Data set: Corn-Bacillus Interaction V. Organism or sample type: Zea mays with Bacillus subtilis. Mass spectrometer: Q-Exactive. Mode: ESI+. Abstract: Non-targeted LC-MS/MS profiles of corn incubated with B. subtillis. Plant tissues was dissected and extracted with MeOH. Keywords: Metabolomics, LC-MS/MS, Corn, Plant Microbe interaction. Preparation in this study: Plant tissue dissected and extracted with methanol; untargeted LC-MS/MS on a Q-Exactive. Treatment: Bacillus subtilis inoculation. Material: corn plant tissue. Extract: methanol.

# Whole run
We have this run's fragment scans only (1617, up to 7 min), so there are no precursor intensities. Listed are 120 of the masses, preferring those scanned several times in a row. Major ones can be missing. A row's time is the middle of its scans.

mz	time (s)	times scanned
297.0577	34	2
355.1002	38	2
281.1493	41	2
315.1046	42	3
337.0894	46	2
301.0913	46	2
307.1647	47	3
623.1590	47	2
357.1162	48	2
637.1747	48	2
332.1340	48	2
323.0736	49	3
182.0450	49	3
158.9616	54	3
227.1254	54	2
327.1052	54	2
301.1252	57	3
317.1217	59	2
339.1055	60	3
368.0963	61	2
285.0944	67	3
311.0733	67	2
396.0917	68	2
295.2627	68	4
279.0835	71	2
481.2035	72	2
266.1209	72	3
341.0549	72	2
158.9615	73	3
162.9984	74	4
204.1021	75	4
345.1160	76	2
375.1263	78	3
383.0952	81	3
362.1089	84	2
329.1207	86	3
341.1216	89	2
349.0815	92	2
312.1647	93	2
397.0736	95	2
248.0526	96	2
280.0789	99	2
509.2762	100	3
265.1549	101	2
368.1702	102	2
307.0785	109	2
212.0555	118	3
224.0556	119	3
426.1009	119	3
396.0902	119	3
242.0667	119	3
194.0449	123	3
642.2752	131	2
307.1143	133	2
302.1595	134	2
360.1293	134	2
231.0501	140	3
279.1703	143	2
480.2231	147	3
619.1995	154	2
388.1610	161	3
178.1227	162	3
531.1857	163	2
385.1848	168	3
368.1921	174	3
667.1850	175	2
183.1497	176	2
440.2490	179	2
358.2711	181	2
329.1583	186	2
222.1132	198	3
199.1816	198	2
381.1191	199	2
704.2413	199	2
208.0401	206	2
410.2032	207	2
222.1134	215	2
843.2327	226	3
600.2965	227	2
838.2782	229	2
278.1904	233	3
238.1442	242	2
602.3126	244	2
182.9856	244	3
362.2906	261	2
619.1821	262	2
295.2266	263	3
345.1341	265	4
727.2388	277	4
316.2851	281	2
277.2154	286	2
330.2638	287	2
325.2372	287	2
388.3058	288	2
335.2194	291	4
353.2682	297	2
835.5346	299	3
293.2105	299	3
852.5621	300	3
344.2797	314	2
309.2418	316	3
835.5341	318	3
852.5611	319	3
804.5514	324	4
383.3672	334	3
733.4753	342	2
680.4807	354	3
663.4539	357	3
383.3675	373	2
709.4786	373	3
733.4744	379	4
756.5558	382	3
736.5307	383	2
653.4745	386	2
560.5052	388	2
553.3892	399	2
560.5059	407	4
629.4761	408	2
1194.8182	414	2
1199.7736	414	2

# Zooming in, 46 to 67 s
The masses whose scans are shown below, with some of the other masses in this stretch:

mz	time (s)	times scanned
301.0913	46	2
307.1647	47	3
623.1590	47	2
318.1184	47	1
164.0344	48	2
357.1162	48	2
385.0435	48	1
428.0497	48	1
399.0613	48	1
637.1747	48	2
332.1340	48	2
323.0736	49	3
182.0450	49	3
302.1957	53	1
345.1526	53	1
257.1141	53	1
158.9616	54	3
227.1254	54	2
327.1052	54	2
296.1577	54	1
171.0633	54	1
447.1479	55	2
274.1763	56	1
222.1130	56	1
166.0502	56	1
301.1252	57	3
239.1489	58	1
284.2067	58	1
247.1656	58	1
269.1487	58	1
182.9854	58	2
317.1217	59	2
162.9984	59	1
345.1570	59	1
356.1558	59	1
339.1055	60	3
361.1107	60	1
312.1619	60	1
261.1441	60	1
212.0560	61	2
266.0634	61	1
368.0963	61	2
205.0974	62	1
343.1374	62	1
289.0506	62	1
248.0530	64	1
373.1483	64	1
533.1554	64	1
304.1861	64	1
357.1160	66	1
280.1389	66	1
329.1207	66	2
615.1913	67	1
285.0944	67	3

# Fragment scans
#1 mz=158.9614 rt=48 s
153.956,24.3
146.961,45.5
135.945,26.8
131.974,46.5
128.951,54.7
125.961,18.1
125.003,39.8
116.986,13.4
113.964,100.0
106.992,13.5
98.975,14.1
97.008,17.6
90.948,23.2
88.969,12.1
Likely salt cluster ion.

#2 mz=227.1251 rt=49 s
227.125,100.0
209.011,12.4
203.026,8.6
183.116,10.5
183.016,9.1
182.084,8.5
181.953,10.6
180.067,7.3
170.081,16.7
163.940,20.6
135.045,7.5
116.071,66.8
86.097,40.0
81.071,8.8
Low-mass fragments fit 86.097 C5H12N+. Often a marker: 86.097 (leucine or isoleucine immonium); isomers are possible.

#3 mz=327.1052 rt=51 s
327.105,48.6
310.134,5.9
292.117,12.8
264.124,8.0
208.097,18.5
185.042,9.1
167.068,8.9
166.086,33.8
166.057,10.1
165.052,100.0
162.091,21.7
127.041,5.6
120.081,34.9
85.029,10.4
Precursor loses C6H10O5 to 165.052. Low-mass fragments fit 120.081 C8H10N+, 85.029 C4H5O2+. Often a marker: 120.081 (phenylalanine immonium); isomers are possible.

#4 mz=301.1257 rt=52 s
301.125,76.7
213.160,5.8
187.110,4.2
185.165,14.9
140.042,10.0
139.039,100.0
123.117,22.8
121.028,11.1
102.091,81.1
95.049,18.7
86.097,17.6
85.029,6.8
Low-mass fragments fit 123.117 C9H15+, 102.091 C5H12NO+, 95.049 C6H7O+, 86.097 C5H12N+, 85.029 C4H5O2+. Often a marker: 86.097 (leucine or isoleucine immonium); isomers are possible.

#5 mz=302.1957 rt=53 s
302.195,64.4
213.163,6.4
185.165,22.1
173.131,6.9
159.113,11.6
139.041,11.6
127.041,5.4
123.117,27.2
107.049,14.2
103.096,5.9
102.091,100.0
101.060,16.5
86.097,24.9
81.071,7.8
Ion formula probably C15H28NO5+.
Annotated peaks:
  81.071 = C6H9+
  86.097 = C5H12N+
  101.060 = C5H9O2+
  102.091 = C5H12NO+
  107.049 = C7H7O+
  123.117 = C9H15+
  302.195 = C15H28NO5+ precursor

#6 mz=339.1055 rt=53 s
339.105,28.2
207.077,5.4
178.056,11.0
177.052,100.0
C14H20NaO8+; most likely C14H20O8 as [M+Na]+. No structure assigned.
Annotated peaks:
  177.052 = C8H10NaO3+
  339.105 = C14H20NaO8+ precursor
Candidates for C14H20O8 [M+Na]+, with the chance of each:
  CC(C)=C1OC(C)=C(OC2OC(CO)C(O)C(O)C2O)C1=O: 0.10
  none of these: 0.90

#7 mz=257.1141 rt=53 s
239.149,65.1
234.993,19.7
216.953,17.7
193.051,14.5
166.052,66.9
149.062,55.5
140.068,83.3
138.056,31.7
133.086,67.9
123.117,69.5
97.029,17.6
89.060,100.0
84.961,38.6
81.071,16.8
Ion formula probably C11H17N2O5+. This scan alone may not settle the call.

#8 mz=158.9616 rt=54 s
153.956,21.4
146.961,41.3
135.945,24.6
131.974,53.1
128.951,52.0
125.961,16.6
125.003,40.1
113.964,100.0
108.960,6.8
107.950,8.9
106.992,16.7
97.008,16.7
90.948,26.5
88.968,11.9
Likely salt cluster ion.

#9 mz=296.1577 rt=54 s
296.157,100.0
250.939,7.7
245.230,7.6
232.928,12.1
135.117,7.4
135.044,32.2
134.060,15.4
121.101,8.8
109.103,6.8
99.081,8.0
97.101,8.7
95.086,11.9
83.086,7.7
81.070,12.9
C12H23N3NaO4+; most likely C12H23N3O4 as [M+Na]+. No structure assigned. Class: Carboxylic acids and derivatives. Another ion of the same compound would help confirm this.
Annotated peaks:
  81.070 = C6H9+
  83.086 = C6H11+
  95.086 = C7H11+
  97.101 = C7H13+
  99.081 = C6H11O+
  121.101 = C9H13+
  134.060 = C8H8NO+
  135.044 = C8H7O2+
  135.117 = C10H15+
  296.157 = C12H23N3NaO4+ precursor

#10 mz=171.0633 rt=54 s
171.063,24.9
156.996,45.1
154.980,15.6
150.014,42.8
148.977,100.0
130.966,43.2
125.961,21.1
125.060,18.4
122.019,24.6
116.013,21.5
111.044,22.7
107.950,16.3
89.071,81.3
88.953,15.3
Ion formula probably C6H12NaO4+. This spectrum alone may not be enough to confirm it. Some main peaks are unassigned, so the spectrum may be mixed.

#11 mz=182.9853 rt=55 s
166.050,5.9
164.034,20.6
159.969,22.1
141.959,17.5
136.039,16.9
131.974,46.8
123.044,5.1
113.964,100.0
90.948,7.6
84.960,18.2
Likely inorganic or metal-containing ion.

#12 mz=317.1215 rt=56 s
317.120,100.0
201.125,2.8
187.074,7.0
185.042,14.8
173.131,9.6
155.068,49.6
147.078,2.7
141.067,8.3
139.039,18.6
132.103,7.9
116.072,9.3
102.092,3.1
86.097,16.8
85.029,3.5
Precursor loses C6H10O5 to 155.068. Low-mass fragments fit 139.039 C7H7O3+, 102.092 C5H12NO+, 86.097 C5H12N+, 85.029 C4H5O2+. Often a marker: 86.097 (leucine or isoleucine immonium); isomers are possible.

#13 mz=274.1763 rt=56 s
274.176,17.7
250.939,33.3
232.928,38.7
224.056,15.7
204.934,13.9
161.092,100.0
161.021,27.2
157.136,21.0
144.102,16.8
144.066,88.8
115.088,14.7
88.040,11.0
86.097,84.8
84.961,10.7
Elutes with scan 9, and together they fit one molecule, C12H23N3O4, as [M+Na]+ there and [M+H]+ here. That would make the ion C12H24N3O4+.
Annotated peaks:
  86.097 = C5H12N+
  88.040 = C3H6NO2+
  144.066 = C6H10NO3+
  144.102 = C7H14NO2+
  161.092 = C6H13N2O3+
  274.176 = C12H24N3O4+ precursor

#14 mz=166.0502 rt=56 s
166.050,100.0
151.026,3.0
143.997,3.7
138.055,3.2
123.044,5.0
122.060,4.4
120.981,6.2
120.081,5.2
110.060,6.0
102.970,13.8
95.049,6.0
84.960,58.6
The ion is C8H8NO3+. May be an in-source fragment.

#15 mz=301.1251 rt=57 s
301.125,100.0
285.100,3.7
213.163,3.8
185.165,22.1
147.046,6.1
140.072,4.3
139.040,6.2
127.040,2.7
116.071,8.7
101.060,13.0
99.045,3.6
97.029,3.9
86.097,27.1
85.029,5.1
Low-mass fragments fit 101.060 C5H9O2+, 99.045 C5H7O2+, 97.029 C5H5O2+, 86.097 C5H12N+, 85.029 C4H5O2+. Often a marker: 86.097 (leucine or isoleucine immonium); isomers are possible.

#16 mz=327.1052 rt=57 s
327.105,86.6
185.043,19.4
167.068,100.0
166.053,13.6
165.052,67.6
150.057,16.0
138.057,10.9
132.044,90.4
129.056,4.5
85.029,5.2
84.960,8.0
C13H20NaO8+; most likely C13H20O8 as [M+Na]+. No structure assigned.
Annotated peaks:
  85.029 = C4H5O2+
  165.052 = C7H10NaO3+
  167.068 = C7H12NaO3+
  185.043 = C6H10NaO5+
  327.105 = C13H20NaO8+ precursor

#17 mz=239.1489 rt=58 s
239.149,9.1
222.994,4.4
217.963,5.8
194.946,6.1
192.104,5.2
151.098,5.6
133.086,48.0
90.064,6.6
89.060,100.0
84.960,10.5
[M+H]+ of C10H22O6; best candidate, uncertain: pentaethylene glycol, OCCOCCOCCOCCOCCO.
Annotated peaks:
  89.060 = C4H9O2+
  133.086 = C6H13O3+
  239.149 = C10H23O6+ precursor
Candidates for C10H22O6 [M+H]+, with the chance of each:
  pentaethylene glycol, OCCOCCOCCOCCOCCO: 0.52
  none of these: 0.48

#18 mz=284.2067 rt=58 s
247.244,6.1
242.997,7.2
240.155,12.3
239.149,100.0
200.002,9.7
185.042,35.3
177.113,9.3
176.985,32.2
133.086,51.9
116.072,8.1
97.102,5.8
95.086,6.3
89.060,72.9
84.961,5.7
C12H30NO6+; most likely C12H26O6 as [M+NH4]+. No structure assigned. Class: Organooxygen compounds. This scan alone may not settle the call.
Annotated peaks:
  89.060 = C4H9O2+
  95.086 = C7H11+
  97.102 = C7H13+
  133.086 = C6H13O3+
  239.149 = C10H23O6+ loss of C2H7N
Candidates for C12H26O6 [M+NH4]+, with the chance of each:
  3,6,9,12,15-Pentaoxaheptadecan-1-ol, CCOCCOCCOCCOCCOCCO: 0.49
  none of these: 0.51

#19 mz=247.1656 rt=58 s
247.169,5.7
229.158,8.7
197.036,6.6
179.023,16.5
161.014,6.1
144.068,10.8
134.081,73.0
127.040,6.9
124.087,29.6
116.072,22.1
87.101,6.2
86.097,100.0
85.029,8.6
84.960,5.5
The ion is C11H23N2O4+. Another ion of the same compound would help confirm this.
Annotated peaks:
  85.029 = C4H5O2+
  86.097 = C5H12N+
  134.081 = C5H12NO3+

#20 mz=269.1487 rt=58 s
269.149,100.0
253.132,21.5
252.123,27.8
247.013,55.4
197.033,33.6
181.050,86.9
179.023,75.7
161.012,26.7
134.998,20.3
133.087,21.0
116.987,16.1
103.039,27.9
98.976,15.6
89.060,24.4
Ion formula probably C13H21N2O4+. This scan alone may not settle the call.

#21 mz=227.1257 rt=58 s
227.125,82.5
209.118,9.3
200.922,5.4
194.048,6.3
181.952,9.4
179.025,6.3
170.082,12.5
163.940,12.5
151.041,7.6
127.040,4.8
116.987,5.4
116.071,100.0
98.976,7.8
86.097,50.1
Low-mass fragments fit 170.082 C8H12NO3+, 86.097 C5H12N+. Often a marker: 86.097 (leucine or isoleucine immonium); isomers are possible.

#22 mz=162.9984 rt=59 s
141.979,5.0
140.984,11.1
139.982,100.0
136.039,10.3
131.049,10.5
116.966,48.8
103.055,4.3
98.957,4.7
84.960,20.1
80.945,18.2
Likely inorganic or metal-containing ion.

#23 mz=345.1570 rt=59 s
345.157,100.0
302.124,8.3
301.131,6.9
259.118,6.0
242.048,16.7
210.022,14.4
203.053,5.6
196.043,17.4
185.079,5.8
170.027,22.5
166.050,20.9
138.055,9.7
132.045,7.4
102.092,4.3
Low-mass fragments fit 138.055 C7H8NO2+.

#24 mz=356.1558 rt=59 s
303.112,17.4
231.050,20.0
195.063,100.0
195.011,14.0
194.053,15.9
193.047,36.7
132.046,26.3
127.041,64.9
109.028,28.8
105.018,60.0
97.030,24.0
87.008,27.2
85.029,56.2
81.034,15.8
The ion is C13H26NO10+. This scan alone may not settle the call.

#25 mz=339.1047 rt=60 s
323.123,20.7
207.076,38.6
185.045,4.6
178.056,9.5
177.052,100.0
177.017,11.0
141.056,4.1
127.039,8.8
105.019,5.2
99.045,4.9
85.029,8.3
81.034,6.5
Ion formula probably C14H20NaO8+. Another ion of the same compound would help confirm this.
Annotated peaks:
  81.034 = C5H5O+
  85.029 = C4H5O2+
  127.039 = C6H7O3+
  177.052 = C8H10NaO3+
  185.045 = C8H9O5+

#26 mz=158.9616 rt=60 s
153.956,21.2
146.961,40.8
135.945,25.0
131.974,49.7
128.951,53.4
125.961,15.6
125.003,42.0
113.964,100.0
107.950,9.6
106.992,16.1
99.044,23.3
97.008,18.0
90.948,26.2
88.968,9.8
Likely salt cluster ion.

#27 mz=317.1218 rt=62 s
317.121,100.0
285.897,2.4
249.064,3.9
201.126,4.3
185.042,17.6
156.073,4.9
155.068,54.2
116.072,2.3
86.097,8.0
Precursor loses C6H10O5 to 155.068. Low-mass fragments fit 86.097 C5H12N+.

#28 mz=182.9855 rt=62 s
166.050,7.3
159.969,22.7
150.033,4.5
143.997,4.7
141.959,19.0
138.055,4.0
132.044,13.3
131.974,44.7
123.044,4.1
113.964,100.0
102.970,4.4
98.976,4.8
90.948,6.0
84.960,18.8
Likely inorganic or metal-containing ion.

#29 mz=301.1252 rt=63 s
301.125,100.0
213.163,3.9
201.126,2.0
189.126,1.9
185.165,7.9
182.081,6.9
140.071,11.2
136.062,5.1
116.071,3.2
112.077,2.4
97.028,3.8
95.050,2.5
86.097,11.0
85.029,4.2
Low-mass fragments fit 140.071 C7H10NO2+, 97.028 C5H5O2+, 95.050 C6H7O+, 86.097 C5H12N+, 85.029 C4H5O2+. Often a marker: 86.097 (leucine or isoleucine immonium); isomers are possible.

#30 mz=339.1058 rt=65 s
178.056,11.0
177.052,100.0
C14H20NaO8+; most likely C14H20O8 as [M+Na]+. No structure assigned.
Annotated peaks:
  177.052 = C8H10NaO3+
Candidates for C14H20O8 [M+Na]+, with the chance of each:
  CC(C)=C1OC(C)=C(OC2OC(CO)C(O)C(O)C2O)C1=O: 0.10
  none of these: 0.90

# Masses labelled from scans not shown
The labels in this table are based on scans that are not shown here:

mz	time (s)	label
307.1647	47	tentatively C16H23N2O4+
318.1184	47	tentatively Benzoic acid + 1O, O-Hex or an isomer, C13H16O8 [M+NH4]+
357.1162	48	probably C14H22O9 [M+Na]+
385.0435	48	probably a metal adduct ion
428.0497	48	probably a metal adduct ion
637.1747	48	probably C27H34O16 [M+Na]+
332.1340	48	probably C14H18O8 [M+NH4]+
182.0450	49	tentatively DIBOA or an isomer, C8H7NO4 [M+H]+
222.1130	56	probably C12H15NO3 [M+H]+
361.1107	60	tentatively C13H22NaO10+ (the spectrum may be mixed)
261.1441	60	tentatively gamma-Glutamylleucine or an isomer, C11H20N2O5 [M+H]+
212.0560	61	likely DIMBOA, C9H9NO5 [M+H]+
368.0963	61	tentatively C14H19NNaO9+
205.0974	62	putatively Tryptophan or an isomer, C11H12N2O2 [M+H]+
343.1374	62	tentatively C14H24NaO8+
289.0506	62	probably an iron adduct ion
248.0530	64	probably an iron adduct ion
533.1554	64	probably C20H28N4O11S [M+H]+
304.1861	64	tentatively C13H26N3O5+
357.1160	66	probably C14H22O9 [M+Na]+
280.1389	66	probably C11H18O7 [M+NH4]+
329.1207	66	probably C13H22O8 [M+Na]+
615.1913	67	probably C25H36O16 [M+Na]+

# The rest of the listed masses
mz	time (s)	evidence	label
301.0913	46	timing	probably [M+H]+ of the molecule that gives 318.1184 (tentatively Benzoic acid + 1O, O-Hex or an isomer)
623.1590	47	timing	probably [2M+Na]+ of the molecule that gives 318.1184 (tentatively Benzoic acid + 1O, O-Hex or an isomer)
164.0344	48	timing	probably [M+H-H2O]+ of the molecule that gives 182.0450 (tentatively DIBOA or an isomer)
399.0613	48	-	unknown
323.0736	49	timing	probably [M+Na]+ of the molecule that gives 318.1184 (tentatively Benzoic acid + 1O, O-Hex or an isomer)
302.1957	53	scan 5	tentatively C15H28NO5+
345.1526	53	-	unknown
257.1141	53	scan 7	tentatively C11H17N2O5+
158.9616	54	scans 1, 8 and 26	probably a salt cluster ion
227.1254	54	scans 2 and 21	unknown
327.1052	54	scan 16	probably C13H20O8 [M+Na]+
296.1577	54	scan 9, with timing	probably [M+Na]+ of the molecule that gives 274.1763 (C12H23N3O4)
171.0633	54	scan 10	tentatively C6H12NaO4+ (the spectrum may be mixed)
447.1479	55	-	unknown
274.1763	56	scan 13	probably C12H23N3O4 [M+H]+
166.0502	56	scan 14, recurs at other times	probably C8H8NO3+ (perhaps background, or a peak's tail)
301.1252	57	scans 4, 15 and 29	unknown
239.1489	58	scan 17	tentatively pentaethylene glycol, C10H22O6 [M+H]+, usually a lab contaminant
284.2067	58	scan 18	probably C12H26O6 [M+NH4]+
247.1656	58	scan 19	probably C11H23N2O4+
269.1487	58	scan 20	tentatively C13H21N2O4+
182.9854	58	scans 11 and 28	probably an inorganic or metal-containing ion
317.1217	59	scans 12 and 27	unknown
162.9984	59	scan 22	probably an inorganic or metal-containing ion
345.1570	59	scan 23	unknown
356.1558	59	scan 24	probably C13H26NO10+
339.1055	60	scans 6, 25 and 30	probably C14H20O8 [M+Na]+
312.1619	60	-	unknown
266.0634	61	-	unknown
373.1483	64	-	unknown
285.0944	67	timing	probably [M+Na]+ of the molecule that gives 280.1389 (C11H18O7)

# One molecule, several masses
- At 47 s, 4 masses probably come from one molecule, tentatively Benzoic acid + 1O, O-Hex or an isomer (C13H16O8): 318.1184 [M+NH4]+, 301.0913 [M+H]+, 323.0736 [M+Na]+ and 623.1590 [2M+Na]+.
- At 49 s, 2 masses probably come from one molecule, tentatively DIBOA or an isomer (C8H7NO4): 182.0450 [M+H]+ and 164.0344 [M+H-H2O]+.
- At 56 s, 2 masses probably come from one molecule, C12H23N3O4: 274.1763 [M+H]+ and 296.1577 [M+Na]+.
- At 66 s, 2 masses probably come from one molecule, C11H18O7: 280.1389 [M+NH4]+ and 285.0944 [M+Na]+.